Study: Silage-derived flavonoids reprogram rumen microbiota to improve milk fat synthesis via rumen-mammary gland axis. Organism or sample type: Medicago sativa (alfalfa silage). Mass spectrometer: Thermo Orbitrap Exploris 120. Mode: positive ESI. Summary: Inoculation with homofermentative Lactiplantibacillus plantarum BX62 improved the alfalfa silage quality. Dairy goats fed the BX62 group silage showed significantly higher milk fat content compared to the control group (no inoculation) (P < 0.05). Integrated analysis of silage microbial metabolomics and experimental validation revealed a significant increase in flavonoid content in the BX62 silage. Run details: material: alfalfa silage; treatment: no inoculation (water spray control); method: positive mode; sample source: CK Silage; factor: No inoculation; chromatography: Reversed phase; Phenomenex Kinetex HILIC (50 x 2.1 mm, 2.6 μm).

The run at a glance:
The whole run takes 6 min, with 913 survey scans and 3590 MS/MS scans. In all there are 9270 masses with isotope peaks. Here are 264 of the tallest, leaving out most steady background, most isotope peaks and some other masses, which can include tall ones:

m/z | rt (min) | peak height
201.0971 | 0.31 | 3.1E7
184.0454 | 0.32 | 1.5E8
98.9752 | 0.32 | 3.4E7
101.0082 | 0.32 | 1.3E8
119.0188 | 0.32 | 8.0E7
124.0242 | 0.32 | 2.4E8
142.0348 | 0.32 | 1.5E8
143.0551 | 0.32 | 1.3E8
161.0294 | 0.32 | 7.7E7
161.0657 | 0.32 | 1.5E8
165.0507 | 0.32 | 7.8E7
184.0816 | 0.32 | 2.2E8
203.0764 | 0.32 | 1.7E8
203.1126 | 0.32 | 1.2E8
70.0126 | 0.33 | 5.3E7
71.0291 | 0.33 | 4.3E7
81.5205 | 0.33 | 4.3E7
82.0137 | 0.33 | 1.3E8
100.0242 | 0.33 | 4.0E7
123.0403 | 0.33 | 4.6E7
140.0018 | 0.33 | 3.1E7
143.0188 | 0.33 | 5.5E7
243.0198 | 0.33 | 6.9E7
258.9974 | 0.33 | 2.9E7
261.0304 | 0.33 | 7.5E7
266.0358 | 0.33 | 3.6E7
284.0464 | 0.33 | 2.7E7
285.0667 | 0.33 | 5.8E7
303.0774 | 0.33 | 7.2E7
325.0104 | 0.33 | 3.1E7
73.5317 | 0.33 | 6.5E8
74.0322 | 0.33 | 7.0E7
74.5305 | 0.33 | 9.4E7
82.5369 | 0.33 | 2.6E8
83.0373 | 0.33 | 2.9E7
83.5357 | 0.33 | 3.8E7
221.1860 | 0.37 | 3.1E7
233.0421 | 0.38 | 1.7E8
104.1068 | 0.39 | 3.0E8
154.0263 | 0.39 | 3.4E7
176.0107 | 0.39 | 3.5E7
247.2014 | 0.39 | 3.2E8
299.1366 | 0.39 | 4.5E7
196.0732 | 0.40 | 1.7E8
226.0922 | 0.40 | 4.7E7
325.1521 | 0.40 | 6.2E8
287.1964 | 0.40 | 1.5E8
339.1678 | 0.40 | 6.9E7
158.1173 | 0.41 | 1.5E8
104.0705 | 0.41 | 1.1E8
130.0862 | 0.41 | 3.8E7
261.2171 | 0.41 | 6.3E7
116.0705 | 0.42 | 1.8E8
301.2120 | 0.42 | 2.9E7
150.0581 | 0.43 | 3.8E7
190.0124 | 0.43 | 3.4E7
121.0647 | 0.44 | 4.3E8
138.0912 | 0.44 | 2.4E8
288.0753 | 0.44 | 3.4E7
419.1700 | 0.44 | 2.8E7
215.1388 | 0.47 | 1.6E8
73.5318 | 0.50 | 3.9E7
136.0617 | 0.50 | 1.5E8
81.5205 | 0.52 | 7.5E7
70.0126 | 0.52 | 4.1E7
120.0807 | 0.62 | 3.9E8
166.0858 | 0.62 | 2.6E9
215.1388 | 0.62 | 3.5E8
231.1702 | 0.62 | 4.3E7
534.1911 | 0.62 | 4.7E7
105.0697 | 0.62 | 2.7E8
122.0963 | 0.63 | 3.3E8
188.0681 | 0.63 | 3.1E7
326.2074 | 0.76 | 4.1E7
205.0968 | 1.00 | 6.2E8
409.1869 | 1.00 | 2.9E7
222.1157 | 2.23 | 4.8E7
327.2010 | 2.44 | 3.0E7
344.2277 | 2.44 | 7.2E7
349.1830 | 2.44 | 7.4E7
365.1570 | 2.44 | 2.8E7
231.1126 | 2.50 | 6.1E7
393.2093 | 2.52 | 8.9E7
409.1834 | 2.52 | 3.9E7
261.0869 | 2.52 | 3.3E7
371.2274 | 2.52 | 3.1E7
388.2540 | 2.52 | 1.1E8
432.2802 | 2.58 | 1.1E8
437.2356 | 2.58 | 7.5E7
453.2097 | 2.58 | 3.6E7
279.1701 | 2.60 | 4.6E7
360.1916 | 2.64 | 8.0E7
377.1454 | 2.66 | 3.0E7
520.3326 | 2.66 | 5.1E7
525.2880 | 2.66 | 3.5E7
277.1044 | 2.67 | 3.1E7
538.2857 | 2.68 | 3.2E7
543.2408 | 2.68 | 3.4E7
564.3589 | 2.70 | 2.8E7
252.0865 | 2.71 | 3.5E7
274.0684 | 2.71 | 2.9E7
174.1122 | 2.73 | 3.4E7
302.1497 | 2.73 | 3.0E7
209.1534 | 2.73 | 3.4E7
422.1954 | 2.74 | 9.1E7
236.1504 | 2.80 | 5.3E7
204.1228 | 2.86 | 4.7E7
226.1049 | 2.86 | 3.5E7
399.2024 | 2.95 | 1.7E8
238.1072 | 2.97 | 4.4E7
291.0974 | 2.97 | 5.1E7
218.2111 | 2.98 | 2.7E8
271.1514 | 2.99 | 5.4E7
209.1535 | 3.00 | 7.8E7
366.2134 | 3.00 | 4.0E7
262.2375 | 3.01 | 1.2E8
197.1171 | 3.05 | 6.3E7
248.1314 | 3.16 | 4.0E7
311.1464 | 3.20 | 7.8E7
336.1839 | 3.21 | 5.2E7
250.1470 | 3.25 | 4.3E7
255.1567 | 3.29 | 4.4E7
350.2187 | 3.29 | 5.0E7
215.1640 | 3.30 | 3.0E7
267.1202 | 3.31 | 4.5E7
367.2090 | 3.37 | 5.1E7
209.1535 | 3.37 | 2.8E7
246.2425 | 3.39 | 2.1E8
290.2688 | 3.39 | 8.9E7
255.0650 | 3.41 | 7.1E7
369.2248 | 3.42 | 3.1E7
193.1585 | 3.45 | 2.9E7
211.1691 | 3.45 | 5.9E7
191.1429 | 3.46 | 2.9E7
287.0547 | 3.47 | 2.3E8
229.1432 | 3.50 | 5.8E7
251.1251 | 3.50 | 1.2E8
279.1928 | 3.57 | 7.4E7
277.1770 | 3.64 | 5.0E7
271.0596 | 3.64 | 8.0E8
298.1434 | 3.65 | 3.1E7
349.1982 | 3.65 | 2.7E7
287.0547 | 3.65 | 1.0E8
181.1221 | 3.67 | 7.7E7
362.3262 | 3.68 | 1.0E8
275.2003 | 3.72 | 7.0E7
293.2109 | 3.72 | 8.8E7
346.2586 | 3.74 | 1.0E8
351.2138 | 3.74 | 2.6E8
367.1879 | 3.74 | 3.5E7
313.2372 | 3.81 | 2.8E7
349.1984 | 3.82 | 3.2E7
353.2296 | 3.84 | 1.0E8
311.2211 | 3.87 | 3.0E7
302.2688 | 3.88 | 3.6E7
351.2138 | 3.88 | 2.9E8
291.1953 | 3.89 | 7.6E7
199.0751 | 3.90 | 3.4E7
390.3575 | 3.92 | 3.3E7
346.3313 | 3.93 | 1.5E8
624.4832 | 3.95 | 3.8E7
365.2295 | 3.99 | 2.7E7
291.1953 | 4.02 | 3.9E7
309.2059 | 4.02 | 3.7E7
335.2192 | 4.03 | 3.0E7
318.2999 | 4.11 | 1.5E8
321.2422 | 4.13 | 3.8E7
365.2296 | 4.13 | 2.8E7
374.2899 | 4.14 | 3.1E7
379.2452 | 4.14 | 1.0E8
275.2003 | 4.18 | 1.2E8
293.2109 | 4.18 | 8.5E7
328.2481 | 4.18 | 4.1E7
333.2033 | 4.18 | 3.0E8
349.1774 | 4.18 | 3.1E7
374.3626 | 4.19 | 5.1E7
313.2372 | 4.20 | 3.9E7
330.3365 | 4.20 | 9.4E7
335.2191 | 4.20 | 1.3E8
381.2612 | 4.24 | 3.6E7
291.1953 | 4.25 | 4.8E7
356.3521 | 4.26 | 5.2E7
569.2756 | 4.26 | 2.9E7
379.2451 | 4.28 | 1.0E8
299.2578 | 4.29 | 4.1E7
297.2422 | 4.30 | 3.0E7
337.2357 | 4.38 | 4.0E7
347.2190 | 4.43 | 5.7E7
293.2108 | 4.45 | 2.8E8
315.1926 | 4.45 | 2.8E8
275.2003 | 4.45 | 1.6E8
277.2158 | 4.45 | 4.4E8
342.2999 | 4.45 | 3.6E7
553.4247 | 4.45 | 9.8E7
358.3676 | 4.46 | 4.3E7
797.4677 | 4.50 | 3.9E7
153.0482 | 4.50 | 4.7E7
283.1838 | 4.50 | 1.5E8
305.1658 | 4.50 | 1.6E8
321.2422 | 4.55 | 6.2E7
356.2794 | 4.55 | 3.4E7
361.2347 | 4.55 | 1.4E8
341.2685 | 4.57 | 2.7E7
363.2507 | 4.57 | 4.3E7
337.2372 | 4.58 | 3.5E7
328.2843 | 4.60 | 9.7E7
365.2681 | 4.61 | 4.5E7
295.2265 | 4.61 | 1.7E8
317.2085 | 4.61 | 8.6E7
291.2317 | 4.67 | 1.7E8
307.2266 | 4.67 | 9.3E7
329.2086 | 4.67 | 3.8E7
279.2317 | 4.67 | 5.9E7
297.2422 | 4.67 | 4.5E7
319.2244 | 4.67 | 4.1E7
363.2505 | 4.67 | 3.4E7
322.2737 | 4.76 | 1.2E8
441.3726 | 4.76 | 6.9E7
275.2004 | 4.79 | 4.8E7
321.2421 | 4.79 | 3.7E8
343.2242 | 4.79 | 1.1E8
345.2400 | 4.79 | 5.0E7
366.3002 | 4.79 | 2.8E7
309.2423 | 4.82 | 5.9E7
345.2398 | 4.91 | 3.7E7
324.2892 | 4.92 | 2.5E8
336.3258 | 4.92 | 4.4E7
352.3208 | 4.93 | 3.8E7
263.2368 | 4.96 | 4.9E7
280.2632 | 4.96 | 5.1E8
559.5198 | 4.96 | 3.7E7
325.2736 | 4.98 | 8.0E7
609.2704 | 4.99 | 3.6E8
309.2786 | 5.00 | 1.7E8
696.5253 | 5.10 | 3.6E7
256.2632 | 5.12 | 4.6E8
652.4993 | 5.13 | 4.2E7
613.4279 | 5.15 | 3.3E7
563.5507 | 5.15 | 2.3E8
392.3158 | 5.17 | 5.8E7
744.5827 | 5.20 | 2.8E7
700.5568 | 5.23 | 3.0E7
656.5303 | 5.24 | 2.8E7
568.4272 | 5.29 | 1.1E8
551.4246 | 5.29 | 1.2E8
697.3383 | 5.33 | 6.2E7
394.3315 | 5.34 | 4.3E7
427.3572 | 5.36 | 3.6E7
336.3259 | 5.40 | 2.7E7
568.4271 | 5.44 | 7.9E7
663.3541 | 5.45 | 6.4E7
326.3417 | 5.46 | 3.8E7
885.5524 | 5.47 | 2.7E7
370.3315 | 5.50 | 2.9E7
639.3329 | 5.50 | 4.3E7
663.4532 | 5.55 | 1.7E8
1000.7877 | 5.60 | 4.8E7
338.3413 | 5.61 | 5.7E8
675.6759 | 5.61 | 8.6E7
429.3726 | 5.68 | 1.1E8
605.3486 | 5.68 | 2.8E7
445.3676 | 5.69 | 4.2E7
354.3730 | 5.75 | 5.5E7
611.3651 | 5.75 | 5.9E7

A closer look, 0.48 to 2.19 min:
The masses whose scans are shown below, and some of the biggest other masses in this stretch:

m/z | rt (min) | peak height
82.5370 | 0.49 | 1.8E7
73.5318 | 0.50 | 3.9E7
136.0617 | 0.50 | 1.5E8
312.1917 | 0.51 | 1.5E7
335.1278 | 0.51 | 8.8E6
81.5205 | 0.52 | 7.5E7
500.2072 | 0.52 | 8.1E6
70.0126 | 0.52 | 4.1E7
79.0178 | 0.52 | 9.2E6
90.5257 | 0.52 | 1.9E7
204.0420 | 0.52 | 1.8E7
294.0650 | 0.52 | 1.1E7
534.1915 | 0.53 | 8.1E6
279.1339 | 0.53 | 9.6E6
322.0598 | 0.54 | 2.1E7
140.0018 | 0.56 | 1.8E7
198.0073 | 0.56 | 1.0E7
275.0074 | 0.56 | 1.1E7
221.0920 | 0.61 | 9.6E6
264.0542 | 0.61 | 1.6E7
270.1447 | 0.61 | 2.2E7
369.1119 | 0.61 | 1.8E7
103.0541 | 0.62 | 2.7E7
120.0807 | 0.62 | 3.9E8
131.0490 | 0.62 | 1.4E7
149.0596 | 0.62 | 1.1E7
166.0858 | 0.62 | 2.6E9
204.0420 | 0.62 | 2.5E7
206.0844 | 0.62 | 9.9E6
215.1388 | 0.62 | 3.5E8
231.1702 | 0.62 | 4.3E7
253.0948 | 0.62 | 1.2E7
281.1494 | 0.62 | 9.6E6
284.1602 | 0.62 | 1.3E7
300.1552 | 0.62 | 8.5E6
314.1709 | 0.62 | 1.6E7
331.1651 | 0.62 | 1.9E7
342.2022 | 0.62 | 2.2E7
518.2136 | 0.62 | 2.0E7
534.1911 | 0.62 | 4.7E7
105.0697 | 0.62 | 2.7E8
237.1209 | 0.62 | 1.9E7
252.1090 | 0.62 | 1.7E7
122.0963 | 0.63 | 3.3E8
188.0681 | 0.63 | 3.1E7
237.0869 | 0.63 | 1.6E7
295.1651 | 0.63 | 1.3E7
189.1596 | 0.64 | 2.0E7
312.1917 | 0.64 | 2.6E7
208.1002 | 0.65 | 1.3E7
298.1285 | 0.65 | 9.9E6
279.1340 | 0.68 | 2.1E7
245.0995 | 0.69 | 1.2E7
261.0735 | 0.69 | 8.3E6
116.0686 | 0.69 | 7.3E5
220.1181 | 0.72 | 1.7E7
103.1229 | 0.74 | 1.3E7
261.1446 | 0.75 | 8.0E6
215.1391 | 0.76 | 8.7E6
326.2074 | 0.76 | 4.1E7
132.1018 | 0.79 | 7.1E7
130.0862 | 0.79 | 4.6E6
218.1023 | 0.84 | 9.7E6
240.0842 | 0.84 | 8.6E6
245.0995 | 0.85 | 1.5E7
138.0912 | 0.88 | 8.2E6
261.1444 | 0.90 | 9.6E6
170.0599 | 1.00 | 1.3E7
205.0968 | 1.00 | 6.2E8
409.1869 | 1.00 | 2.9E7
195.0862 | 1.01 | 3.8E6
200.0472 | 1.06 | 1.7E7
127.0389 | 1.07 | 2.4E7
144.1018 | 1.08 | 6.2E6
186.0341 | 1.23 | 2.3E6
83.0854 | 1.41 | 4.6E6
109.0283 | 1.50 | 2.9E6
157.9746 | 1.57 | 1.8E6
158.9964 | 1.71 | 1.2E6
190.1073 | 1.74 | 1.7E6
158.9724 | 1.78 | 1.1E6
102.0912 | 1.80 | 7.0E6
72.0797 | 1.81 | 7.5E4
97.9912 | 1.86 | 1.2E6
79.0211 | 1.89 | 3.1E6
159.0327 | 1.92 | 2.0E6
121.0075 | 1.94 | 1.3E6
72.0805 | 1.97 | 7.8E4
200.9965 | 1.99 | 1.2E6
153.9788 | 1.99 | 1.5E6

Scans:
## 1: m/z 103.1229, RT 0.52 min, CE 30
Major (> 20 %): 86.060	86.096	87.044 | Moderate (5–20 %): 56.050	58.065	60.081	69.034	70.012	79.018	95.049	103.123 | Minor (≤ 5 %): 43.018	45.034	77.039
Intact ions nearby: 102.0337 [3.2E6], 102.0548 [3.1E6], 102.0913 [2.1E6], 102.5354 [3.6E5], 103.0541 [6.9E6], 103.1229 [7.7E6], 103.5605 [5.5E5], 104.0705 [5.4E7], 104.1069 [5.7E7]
Ion formula C5H15N2+; adduct and structure open. A better scan would help confirm this. The spectrum may be mixed.

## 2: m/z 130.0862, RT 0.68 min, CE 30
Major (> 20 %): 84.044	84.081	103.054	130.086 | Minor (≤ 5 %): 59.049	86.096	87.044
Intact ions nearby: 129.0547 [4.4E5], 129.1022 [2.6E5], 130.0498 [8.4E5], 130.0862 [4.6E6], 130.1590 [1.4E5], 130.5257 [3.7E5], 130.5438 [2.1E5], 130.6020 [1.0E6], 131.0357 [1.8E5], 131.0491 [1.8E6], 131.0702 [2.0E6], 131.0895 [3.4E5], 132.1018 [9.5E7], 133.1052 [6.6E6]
Ion formula C6H12NO2+; adduct and structure open. Possibly formed in the source.
Annotated peaks:
  84.044 C4H6NO+ loss of C2H6O
  84.081 C5H10N+ loss of CH2O2
  86.096 C5H12N+ loss of CO2
  130.086 precursor

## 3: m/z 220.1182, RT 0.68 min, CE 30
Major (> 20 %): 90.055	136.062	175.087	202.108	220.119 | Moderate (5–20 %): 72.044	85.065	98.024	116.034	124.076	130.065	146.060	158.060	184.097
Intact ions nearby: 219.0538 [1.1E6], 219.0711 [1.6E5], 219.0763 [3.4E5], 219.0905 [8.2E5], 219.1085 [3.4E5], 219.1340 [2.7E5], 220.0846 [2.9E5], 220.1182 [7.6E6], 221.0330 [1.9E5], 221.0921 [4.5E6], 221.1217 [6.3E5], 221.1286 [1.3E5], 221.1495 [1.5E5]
C9H17NO5, seen as [M+H]+; assigned to pantothenic acid, CC(C)(CO)C(O)C(=O)NCCC(=O)O.
Annotated peaks:
  72.044 C3H6NO+ loss of C6H12O4
  85.065 C5H9O+ loss of C4H9NO4
  90.055 C3H8NO2+ loss of C6H10O3
  98.024 C4H4NO2+
  116.034 C4H6NO3+ from *C(=O)NCCC(=O)O
  124.076 C7H10NO+
  130.065 C9H8N+
  184.097 C9H14NO3+ loss of 2 H2O
  202.108 C9H16NO4+ loss of H2O
  220.119 precursor
Possible structures for C9H17NO5 [M+H]+ (probability):
  pantothenic acid, CC(C)(CO)C(O)C(=O)NCCC(=O)O: 93%
  none of these: 7%

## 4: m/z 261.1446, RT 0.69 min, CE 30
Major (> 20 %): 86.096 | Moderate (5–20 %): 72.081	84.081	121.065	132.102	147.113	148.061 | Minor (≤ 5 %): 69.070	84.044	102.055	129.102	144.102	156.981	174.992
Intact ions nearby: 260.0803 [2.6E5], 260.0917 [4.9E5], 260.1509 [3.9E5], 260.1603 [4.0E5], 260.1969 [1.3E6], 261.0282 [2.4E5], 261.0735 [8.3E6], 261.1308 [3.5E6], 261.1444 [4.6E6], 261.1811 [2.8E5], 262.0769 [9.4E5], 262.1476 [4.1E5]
C11H20N2O5, [M+H]+: Leu-Glu or an isomer (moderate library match). CC(C)CC(N)C(=O)NC(CCC(=O)O)C(=O)O.
Annotated peaks:
  69.070 C5H9+ loss of C6H12N2O5
  72.081 C4H10N+ loss of C7H11NO5
  84.044 C4H6NO+ loss of C7H15NO4
  84.081 C5H10N+ loss of C6H11NO5
  86.096 C5H12N+ loss of C6H9NO5
  102.055 C4H8NO2+ loss of C7H13NO3
  129.102 C6H13N2O+ loss of C5H8O4
  147.113 C6H15N2O2+ loss of C5H6O3
  148.061 C5H10NO4+ loss of C6H11NO

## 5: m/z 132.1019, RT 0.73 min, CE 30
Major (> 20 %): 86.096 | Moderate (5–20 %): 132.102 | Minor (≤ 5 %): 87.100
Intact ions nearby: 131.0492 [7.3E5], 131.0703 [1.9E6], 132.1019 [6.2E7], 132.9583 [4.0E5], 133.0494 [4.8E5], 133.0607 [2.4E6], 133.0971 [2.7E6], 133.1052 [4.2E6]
Ion formula C6H14NO2+; adduct and structure open.
Annotated peaks:
  86.096 C5H12N+ loss of CH2O2
  132.102 precursor

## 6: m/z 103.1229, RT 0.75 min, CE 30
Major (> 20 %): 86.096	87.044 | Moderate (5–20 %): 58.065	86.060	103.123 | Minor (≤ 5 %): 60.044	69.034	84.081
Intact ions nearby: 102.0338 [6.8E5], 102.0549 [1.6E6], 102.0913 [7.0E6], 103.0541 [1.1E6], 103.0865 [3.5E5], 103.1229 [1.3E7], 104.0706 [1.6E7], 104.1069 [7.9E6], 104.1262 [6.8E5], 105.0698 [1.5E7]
C5H14N2, seen as [M+H]+; assigned to Cadaverine, NCCCCCN.
Annotated peaks:
  58.065 C3H8N+ loss of C2H7N
  86.096 C5H12N+ loss of NH3
  103.123 precursor
Possible structures for C5H14N2 [M+H]+ (probability):
  Cadaverine, NCCCCCN: 91%
  none of these: 9%

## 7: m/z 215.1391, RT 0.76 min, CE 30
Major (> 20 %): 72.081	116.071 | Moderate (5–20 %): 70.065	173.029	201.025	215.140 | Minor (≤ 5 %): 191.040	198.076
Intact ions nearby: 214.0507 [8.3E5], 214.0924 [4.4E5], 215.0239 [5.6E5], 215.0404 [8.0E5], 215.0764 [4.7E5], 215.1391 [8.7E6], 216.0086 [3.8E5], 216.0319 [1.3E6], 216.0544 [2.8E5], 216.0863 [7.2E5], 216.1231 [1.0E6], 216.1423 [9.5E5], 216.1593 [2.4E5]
[M+H]+ of Valylproline (C10H18N2O3); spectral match. CC(C)C(N)C(=O)N1CCCC1C(=O)O.
Annotated peaks:
  70.065 C4H8N+ pyrrolinium (proline/pyrrolidine immonium)
  72.081 C4H10N+ valine immonium
  116.071 C5H10NO2+ from *N1CCCC1C(=O)O
  215.140 precursor

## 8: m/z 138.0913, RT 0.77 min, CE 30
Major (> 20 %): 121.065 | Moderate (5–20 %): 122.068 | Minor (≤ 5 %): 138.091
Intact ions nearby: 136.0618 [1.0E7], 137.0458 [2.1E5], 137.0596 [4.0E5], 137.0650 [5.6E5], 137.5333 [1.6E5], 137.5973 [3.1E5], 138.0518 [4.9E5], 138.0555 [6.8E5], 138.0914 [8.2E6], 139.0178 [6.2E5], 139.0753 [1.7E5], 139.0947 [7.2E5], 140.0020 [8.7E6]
Ion formula C8H12NO+; adduct and structure open.
Annotated peaks:
  121.065 C8H9O+ loss of NH3
  138.091 precursor

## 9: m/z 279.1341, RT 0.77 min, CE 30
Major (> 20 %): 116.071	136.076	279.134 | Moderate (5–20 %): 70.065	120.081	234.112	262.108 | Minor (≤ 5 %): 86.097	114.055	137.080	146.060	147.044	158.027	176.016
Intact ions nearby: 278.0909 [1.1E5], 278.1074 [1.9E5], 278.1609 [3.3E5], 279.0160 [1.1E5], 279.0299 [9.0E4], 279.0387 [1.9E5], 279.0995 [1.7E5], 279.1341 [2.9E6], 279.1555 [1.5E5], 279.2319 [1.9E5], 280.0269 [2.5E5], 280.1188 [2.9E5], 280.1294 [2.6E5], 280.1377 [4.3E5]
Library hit: tyrosyl-proline; C14H18N2O4; [M+H]+; NC(Cc1ccc(O)cc1)C(=O)N1CCCC1C(=O)O.
Annotated peaks:
  70.065 C4H8N+ pyrrolinium (proline/pyrrolidine immonium)
  86.097 C5H12N+ loss of C9H7NO4
  114.055 C5H8NO2+ from *N1CCCC1C(=O)O
  116.071 C5H10NO2+ from *N1CCCC1C(=O)O
  120.081 C8H10N+ phenylalanine immonium
  136.076 C8H10NO+ tyrosine immonium
  147.044 C9H7O2+ loss of C5H12N2O2
  234.112 C13H16NO3+ loss of CH3NO
  262.108 C14H16NO4+ loss of NH3
  279.134 precursor

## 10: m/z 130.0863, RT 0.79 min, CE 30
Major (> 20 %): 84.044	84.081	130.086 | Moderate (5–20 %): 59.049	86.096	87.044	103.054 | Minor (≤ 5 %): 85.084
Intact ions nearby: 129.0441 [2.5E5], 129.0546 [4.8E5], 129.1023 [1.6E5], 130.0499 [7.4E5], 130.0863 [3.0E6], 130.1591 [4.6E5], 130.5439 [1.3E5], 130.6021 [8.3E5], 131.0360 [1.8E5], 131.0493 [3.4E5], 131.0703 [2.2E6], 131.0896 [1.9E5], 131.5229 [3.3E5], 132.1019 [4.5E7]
Ion formula C6H12NO2+; adduct and structure open. Likely class: Carboxylic acids and derivatives. Possibly formed in the source.
Annotated peaks:
  59.049 C3H7O+ loss of C3H5NO
  84.044 C4H6NO+ loss of C2H6O
  84.081 C5H10N+ loss of CH2O2
  86.096 C5H12N+ loss of CO2
  87.044 C4H7O2+ loss of C2H5N
  130.086 precursor

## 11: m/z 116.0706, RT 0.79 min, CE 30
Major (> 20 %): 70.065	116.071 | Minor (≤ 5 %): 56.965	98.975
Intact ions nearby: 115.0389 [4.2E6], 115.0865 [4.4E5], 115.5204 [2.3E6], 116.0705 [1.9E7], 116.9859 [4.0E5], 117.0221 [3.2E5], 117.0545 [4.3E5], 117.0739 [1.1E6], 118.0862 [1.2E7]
Ion formula C5H10NO2+; adduct and structure open.
Annotated peaks:
  70.065 C4H8N+ loss of CH2O2
  116.071 precursor

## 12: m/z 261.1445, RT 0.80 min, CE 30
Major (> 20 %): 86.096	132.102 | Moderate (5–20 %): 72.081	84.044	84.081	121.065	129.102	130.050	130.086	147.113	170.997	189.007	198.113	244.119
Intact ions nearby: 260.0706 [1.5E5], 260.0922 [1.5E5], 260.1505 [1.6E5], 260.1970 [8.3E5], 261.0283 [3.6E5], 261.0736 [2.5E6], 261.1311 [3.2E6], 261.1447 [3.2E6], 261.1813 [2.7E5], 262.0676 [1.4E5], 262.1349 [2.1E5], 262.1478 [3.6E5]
C11H20N2O5, [M+H]+: gamma-Glutamylleucine or an isomer (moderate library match). CC(C)CC(NC(=O)CCC(N)C(=O)O)C(=O)O.
Annotated peaks:
  84.044 C4H6NO+ loss of C7H15NO4
  86.096 C5H12N+ loss of C6H9NO5
  130.050 C5H8NO3+ loss of C6H13NO2
  132.102 C6H14NO2+ loss of C5H7NO3
  198.113 C10H16NO3+ loss of CH5NO2
  244.119 C11H18NO5+ loss of NH3

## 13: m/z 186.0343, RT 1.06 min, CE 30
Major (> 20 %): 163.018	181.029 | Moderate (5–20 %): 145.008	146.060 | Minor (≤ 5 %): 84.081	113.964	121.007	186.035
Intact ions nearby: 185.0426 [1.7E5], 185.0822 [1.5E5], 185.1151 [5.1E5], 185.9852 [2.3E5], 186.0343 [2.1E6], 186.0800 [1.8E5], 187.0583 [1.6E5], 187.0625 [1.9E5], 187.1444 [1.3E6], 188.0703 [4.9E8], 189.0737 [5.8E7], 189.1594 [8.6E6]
Reads as metal adduct ion.

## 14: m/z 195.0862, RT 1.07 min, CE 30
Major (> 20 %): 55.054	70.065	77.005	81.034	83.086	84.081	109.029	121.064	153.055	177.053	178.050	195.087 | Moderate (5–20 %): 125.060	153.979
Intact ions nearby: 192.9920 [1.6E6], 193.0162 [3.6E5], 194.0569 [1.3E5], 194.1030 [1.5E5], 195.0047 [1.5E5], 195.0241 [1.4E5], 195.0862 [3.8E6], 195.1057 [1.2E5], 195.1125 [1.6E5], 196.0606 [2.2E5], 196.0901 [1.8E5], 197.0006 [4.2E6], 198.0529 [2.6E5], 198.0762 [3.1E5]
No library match. No formula scored well. Small ions: 84.081 C5H10N+, 70.065 C4H8N+, 55.054 C4H7+. Often a marker: 84.081 (lysine or pipecolate immonium), 70.065 (proline immonium); isomers are possible.

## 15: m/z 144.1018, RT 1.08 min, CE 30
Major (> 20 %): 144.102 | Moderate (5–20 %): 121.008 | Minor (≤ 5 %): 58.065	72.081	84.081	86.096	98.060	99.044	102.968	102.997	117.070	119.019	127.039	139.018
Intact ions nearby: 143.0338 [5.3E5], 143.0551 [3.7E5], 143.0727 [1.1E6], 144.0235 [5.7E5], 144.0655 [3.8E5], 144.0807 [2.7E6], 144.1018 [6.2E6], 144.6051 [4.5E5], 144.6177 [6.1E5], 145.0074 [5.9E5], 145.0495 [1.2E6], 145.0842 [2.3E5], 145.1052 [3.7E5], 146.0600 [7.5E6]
Ion formula C7H14NO2+; adduct and structure open.

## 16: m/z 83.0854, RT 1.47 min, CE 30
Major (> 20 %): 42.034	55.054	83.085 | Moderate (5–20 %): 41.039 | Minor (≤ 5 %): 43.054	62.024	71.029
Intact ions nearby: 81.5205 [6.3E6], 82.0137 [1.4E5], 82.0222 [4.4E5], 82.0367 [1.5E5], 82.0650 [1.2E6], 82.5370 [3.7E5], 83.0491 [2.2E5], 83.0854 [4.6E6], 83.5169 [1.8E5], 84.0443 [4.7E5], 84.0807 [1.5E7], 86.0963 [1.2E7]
Ion formula C6H11+; adduct and structure open.
Annotated peaks:
  41.039 C3H5+ loss of C3H6
  55.054 C4H7+ loss of C2H4
  83.085 precursor

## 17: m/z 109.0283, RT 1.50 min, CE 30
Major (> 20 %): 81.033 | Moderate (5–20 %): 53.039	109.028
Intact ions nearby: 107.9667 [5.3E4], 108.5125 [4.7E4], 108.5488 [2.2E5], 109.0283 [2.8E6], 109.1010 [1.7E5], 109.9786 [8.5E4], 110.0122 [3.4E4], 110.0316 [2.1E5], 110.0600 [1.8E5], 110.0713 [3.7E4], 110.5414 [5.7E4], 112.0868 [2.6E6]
Ion formula C6H5O2+; adduct and structure open.
Annotated peaks:
  53.039 C4H5+ loss of C2O2
  81.033 C5H5O+ loss of CO
  109.028 precursor

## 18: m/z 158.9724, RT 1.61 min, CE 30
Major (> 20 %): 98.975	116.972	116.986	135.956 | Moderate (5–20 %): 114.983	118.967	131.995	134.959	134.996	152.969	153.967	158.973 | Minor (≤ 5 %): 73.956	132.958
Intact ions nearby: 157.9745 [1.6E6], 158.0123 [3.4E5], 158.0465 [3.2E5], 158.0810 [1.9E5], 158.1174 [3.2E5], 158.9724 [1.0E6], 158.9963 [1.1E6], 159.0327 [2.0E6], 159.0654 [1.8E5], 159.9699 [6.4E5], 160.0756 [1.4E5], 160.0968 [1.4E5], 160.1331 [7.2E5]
Reads as inorganic or metal-containing ion. The spectrum may be mixed.

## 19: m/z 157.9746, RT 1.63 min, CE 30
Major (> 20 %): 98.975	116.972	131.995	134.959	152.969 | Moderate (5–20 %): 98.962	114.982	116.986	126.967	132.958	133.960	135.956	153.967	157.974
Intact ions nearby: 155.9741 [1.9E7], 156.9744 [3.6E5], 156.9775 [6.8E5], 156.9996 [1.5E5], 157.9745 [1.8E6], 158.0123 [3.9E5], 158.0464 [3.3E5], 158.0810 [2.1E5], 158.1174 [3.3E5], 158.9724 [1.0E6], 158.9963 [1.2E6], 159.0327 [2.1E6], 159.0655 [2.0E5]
Reads as inorganic or metal-containing ion.

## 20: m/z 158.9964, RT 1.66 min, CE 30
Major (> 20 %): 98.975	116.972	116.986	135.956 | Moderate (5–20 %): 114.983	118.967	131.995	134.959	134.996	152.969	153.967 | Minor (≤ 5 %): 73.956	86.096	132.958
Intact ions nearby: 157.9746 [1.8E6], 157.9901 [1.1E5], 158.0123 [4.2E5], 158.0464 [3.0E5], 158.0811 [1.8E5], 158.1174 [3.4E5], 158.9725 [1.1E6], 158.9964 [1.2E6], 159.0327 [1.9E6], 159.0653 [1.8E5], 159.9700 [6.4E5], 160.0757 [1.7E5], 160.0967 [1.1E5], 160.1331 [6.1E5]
Reads as inorganic or metal-containing ion. The spectrum may be mixed.

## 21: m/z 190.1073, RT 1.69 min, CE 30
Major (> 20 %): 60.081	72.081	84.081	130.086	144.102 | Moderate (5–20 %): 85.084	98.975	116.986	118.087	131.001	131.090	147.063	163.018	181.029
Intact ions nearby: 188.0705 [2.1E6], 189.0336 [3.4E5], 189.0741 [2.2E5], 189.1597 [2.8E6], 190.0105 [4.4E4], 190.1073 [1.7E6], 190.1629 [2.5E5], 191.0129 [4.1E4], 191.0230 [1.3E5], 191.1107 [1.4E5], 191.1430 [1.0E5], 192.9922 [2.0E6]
Ion formula C8H16NO4+; adduct and structure open.
Annotated peaks:
  60.081 C3H10N+ loss of C5H6O4
  72.081 C4H10N+ loss of C4H6O4
  84.081 C5H10N+ loss of C3H6O4
  118.087 C5H12NO2+ loss of C3H4O2
  130.086 C6H12NO2+ loss of C2H4O2
  144.102 C7H14NO2+ loss of CH2O2

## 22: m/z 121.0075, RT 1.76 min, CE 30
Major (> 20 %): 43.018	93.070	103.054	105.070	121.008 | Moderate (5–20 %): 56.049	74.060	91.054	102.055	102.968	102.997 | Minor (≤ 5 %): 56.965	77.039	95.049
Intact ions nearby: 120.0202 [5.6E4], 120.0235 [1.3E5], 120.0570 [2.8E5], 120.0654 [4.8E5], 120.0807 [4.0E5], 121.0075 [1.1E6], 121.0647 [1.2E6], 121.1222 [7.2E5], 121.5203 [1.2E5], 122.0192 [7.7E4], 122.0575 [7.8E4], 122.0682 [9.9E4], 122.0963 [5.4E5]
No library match. No formula scored well. Small ions: 43.018 C2H3O+. The spectrum may be mixed.

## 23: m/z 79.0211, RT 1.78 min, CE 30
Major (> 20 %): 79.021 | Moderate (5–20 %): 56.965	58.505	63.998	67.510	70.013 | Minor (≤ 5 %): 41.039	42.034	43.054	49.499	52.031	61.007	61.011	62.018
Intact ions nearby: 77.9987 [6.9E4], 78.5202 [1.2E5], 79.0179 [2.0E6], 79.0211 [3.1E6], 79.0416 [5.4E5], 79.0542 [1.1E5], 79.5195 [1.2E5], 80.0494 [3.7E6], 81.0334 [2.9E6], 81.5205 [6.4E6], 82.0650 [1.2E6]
Ion formula probably C2H7OS+. This spectrum alone may not be enough to confirm it.

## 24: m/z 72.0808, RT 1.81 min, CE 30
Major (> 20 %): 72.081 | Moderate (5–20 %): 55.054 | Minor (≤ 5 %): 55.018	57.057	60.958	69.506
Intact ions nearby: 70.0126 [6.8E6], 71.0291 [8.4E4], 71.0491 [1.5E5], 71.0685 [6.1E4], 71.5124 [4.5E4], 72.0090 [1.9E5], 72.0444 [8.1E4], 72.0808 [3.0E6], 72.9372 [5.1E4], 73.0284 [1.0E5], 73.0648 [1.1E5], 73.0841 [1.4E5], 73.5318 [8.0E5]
Ion formula C4H10N+; adduct and structure open.
Annotated peaks:
  55.054 C4H7+ loss of NH3
  72.081 precursor

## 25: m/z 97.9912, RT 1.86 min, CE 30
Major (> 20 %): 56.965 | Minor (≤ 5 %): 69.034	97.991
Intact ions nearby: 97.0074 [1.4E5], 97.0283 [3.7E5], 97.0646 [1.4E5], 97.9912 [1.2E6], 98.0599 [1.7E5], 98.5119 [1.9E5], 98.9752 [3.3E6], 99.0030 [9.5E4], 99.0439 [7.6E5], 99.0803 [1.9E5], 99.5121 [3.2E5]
Reads as inorganic or metal-containing ion.

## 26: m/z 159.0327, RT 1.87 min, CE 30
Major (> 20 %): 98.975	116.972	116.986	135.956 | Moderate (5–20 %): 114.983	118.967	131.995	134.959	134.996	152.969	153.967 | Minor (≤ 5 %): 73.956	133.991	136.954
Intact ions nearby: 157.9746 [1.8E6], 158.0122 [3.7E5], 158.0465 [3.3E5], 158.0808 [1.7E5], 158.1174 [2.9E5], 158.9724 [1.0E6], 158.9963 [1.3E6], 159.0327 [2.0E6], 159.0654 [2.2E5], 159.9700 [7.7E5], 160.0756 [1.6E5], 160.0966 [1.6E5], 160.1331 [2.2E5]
Reads as inorganic or metal-containing ion. The spectrum may be mixed.

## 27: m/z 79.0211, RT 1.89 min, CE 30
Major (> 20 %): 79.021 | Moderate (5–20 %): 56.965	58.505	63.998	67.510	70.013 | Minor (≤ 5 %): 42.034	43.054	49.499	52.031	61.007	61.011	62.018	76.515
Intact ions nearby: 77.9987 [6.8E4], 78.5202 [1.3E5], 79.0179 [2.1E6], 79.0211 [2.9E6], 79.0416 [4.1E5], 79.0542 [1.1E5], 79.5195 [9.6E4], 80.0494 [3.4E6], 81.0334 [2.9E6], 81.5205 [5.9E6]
Ion formula probably C2H7OS+. This spectrum alone may not be enough to confirm it. The spectrum may be mixed.

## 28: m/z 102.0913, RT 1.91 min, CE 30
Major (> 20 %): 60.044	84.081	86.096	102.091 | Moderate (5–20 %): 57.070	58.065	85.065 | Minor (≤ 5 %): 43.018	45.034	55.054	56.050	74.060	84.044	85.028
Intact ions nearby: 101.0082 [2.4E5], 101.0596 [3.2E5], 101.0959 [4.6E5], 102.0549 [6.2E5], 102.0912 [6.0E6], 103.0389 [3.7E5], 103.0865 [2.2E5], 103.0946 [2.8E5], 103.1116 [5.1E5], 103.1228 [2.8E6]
Ion formula C5H12NO+; adduct and structure open.
Annotated peaks:
  43.018 C2H3O+ loss of C3H9N
  56.050 C3H6N+ loss of C2H6O
  57.070 C4H9+ loss of CH3NO
  58.065 C3H8N+ loss of C2H4O
  60.044 C2H6NO+ loss of C3H6
  84.081 C5H10N+ loss of H2O
  85.065 C5H9O+ loss of NH3
  102.091 precursor

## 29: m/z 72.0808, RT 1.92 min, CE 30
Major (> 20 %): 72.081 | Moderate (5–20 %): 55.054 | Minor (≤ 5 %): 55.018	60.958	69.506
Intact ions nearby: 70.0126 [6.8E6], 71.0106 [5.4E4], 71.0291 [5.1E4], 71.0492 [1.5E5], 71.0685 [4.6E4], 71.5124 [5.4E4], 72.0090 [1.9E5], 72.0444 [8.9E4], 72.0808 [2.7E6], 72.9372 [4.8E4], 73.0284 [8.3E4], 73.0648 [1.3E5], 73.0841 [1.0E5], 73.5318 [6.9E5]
Ion formula C4H10N+; adduct and structure open.
Annotated peaks:
  55.054 C4H7+ loss of NH3
  72.081 precursor

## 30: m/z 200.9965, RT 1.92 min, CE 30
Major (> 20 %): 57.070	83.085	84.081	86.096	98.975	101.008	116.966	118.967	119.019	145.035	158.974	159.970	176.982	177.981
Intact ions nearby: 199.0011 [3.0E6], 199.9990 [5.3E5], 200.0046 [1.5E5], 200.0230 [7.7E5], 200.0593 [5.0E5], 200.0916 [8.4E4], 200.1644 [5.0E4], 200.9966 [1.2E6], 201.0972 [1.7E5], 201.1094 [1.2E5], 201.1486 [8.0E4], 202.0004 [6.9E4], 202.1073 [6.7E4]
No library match. No formula scored well.

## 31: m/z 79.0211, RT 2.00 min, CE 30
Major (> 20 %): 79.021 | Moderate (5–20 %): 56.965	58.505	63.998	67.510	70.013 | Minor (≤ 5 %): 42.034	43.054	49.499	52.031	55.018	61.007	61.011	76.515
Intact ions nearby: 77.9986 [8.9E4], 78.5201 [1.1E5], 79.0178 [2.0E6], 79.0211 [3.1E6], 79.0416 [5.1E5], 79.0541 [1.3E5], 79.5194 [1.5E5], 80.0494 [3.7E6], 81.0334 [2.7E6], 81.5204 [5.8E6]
Ion formula probably C2H7OS+. This spectrum alone may not be enough to confirm it.

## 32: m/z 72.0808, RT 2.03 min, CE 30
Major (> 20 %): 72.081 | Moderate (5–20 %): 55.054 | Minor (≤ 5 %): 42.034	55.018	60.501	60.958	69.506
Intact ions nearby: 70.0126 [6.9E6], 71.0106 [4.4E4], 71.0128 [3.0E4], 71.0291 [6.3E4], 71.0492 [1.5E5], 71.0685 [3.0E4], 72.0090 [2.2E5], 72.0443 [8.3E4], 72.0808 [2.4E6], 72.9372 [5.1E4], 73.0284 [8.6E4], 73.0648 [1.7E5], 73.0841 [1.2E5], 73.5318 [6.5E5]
Ion formula C4H10N+; adduct and structure open.
Annotated peaks:
  42.034 C2H4N+ loss of C2H6
  55.054 C4H7+ loss of NH3
  72.081 precursor

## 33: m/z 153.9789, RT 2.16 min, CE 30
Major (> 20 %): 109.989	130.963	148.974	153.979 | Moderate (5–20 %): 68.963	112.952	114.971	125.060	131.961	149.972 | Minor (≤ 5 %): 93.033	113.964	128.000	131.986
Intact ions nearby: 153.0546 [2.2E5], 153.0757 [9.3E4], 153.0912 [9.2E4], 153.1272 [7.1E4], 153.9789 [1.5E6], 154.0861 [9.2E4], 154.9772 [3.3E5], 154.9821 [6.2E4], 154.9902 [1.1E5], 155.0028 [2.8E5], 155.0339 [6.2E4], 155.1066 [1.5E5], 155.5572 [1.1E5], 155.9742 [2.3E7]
Reads as inorganic or metal-containing ion.

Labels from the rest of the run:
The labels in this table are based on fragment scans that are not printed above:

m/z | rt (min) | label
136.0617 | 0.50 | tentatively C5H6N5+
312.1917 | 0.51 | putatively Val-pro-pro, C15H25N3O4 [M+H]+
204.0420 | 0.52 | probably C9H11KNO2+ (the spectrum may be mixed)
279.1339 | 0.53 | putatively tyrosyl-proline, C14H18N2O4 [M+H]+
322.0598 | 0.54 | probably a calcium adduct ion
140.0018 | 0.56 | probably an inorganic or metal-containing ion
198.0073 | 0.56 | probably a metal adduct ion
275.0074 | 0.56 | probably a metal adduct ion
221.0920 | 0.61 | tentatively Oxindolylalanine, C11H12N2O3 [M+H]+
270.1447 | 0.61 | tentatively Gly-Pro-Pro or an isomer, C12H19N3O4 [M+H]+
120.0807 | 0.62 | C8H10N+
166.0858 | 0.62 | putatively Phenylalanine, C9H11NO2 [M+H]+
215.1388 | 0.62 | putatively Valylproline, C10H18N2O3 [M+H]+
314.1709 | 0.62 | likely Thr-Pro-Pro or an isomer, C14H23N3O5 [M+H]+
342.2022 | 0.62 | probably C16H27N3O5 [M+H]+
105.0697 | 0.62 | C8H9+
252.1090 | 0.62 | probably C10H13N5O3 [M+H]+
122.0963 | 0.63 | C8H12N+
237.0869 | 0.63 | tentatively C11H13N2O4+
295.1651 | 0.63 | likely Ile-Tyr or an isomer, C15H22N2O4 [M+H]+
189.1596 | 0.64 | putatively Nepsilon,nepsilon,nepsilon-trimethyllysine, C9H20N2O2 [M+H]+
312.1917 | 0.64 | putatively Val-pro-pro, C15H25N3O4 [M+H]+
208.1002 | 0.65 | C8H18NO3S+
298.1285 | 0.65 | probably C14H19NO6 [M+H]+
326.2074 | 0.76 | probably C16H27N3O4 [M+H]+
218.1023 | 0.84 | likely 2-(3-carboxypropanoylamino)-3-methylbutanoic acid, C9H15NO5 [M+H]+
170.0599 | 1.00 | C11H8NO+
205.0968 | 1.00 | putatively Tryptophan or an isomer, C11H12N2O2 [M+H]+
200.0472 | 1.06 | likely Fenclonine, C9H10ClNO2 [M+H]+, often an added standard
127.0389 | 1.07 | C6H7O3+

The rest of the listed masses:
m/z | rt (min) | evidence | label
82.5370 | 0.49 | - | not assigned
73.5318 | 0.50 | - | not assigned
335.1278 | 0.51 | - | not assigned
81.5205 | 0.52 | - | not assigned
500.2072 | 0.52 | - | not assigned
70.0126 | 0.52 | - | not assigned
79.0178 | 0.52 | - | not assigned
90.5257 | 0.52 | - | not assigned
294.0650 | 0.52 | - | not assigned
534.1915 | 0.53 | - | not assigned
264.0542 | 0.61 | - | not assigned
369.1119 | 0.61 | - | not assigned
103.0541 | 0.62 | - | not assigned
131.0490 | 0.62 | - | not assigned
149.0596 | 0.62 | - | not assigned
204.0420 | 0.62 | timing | probably [M+K]+ of the molecule that gives 166.0858 (putatively Phenylalanine)
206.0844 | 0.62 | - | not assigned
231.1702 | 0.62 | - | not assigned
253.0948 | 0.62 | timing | probably [M+K]+ of the molecule that gives 215.1388 (putatively Valylproline)
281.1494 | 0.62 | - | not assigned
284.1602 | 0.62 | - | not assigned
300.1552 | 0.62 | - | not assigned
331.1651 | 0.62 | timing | probably [2M+H]+ of the molecule that gives 166.0858 (putatively Phenylalanine)
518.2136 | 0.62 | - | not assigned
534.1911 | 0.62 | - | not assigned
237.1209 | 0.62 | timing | probably [M+Na]+ of the molecule that gives 215.1388 (putatively Valylproline)
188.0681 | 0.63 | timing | probably [M+Na]+ of the molecule that gives 166.0858 (putatively Phenylalanine)
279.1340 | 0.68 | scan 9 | putatively tyrosyl-proline, C14H18N2O4 [M+H]+
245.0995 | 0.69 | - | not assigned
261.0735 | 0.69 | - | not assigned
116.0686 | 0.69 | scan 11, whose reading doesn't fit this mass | not assigned
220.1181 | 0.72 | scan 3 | pantothenic acid, C9H17NO5 [M+H]+
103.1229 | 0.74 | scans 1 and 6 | Cadaverine, C5H14N2 [M+H]+
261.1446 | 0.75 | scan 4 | tentatively Leu-Glu or an isomer, C11H20N2O5 [M+H]+
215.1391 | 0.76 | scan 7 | putatively Valylproline, C10H18N2O3 [M+H]+
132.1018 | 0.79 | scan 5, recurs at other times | C6H14NO2+ (perhaps background, or a peak's tail)
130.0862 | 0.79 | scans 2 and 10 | C6H12NO2+
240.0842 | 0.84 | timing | probably [M+Na]+ of the molecule that gives 218.1023 (C9H15NO5)
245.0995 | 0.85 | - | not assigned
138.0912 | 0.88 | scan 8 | C8H12NO+
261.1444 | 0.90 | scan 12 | tentatively gamma-Glutamylleucine or an isomer, C11H20N2O5 [M+H]+
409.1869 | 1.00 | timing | probably [2M+H]+ of the molecule that gives 205.0968 (putatively Tryptophan or an isomer)
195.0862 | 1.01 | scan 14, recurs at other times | not assigned (perhaps background, or a peak's tail)
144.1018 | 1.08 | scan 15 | probably C7H14NO2+
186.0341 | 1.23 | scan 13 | probably a metal adduct ion
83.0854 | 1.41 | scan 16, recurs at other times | C6H11+ (perhaps background, or a peak's tail)
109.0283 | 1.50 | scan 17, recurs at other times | C6H5O2+ (perhaps background, or a peak's tail)
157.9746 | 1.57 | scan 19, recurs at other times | probably an inorganic or metal-containing ion (perhaps background, or a peak's tail)
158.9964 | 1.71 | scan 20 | probably an inorganic or metal-containing ion
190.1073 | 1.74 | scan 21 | C8H16NO4+
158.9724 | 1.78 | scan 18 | probably an inorganic or metal-containing ion
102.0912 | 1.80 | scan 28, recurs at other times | C5H12NO+ (perhaps background, or a peak's tail)
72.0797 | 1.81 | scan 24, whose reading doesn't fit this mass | not assigned
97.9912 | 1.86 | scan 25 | probably an inorganic or metal-containing ion
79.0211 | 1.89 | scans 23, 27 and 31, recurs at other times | tentatively C2H7OS+ (perhaps background, or a peak's tail)
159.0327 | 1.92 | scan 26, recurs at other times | probably an inorganic or metal-containing ion (perhaps background, or a peak's tail)
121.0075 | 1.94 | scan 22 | not assigned
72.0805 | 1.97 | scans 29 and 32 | C4H10N+
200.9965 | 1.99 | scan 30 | not assigned
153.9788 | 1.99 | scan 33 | probably an inorganic or metal-containing ion

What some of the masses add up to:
- At 0.62 min, 4 masses probably come from one molecule, putatively Phenylalanine (C9H11NO2): 166.0858 [M+H]+, 188.0681 [M+Na]+, 204.0420 [M+K]+ and 331.1651 [2M+H]+.
- At 0.62 min, 3 masses probably come from one molecule, putatively Valylproline (C10H18N2O3): 215.1388 [M+H]+, 237.1209 [M+Na]+ and 253.0948 [M+K]+.
- At 0.84 min, 2 masses probably come from one molecule, likely 2-(3-carboxypropanoylamino)-3-methylbutanoic acid (C9H15NO5): 218.1023 [M+H]+ and 240.0842 [M+Na]+.
- At 1.00 min, 2 masses probably come from one molecule, putatively Tryptophan or an isomer (C11H12N2O2): 205.0968 [M+H]+ and 409.1869 [2M+H]+.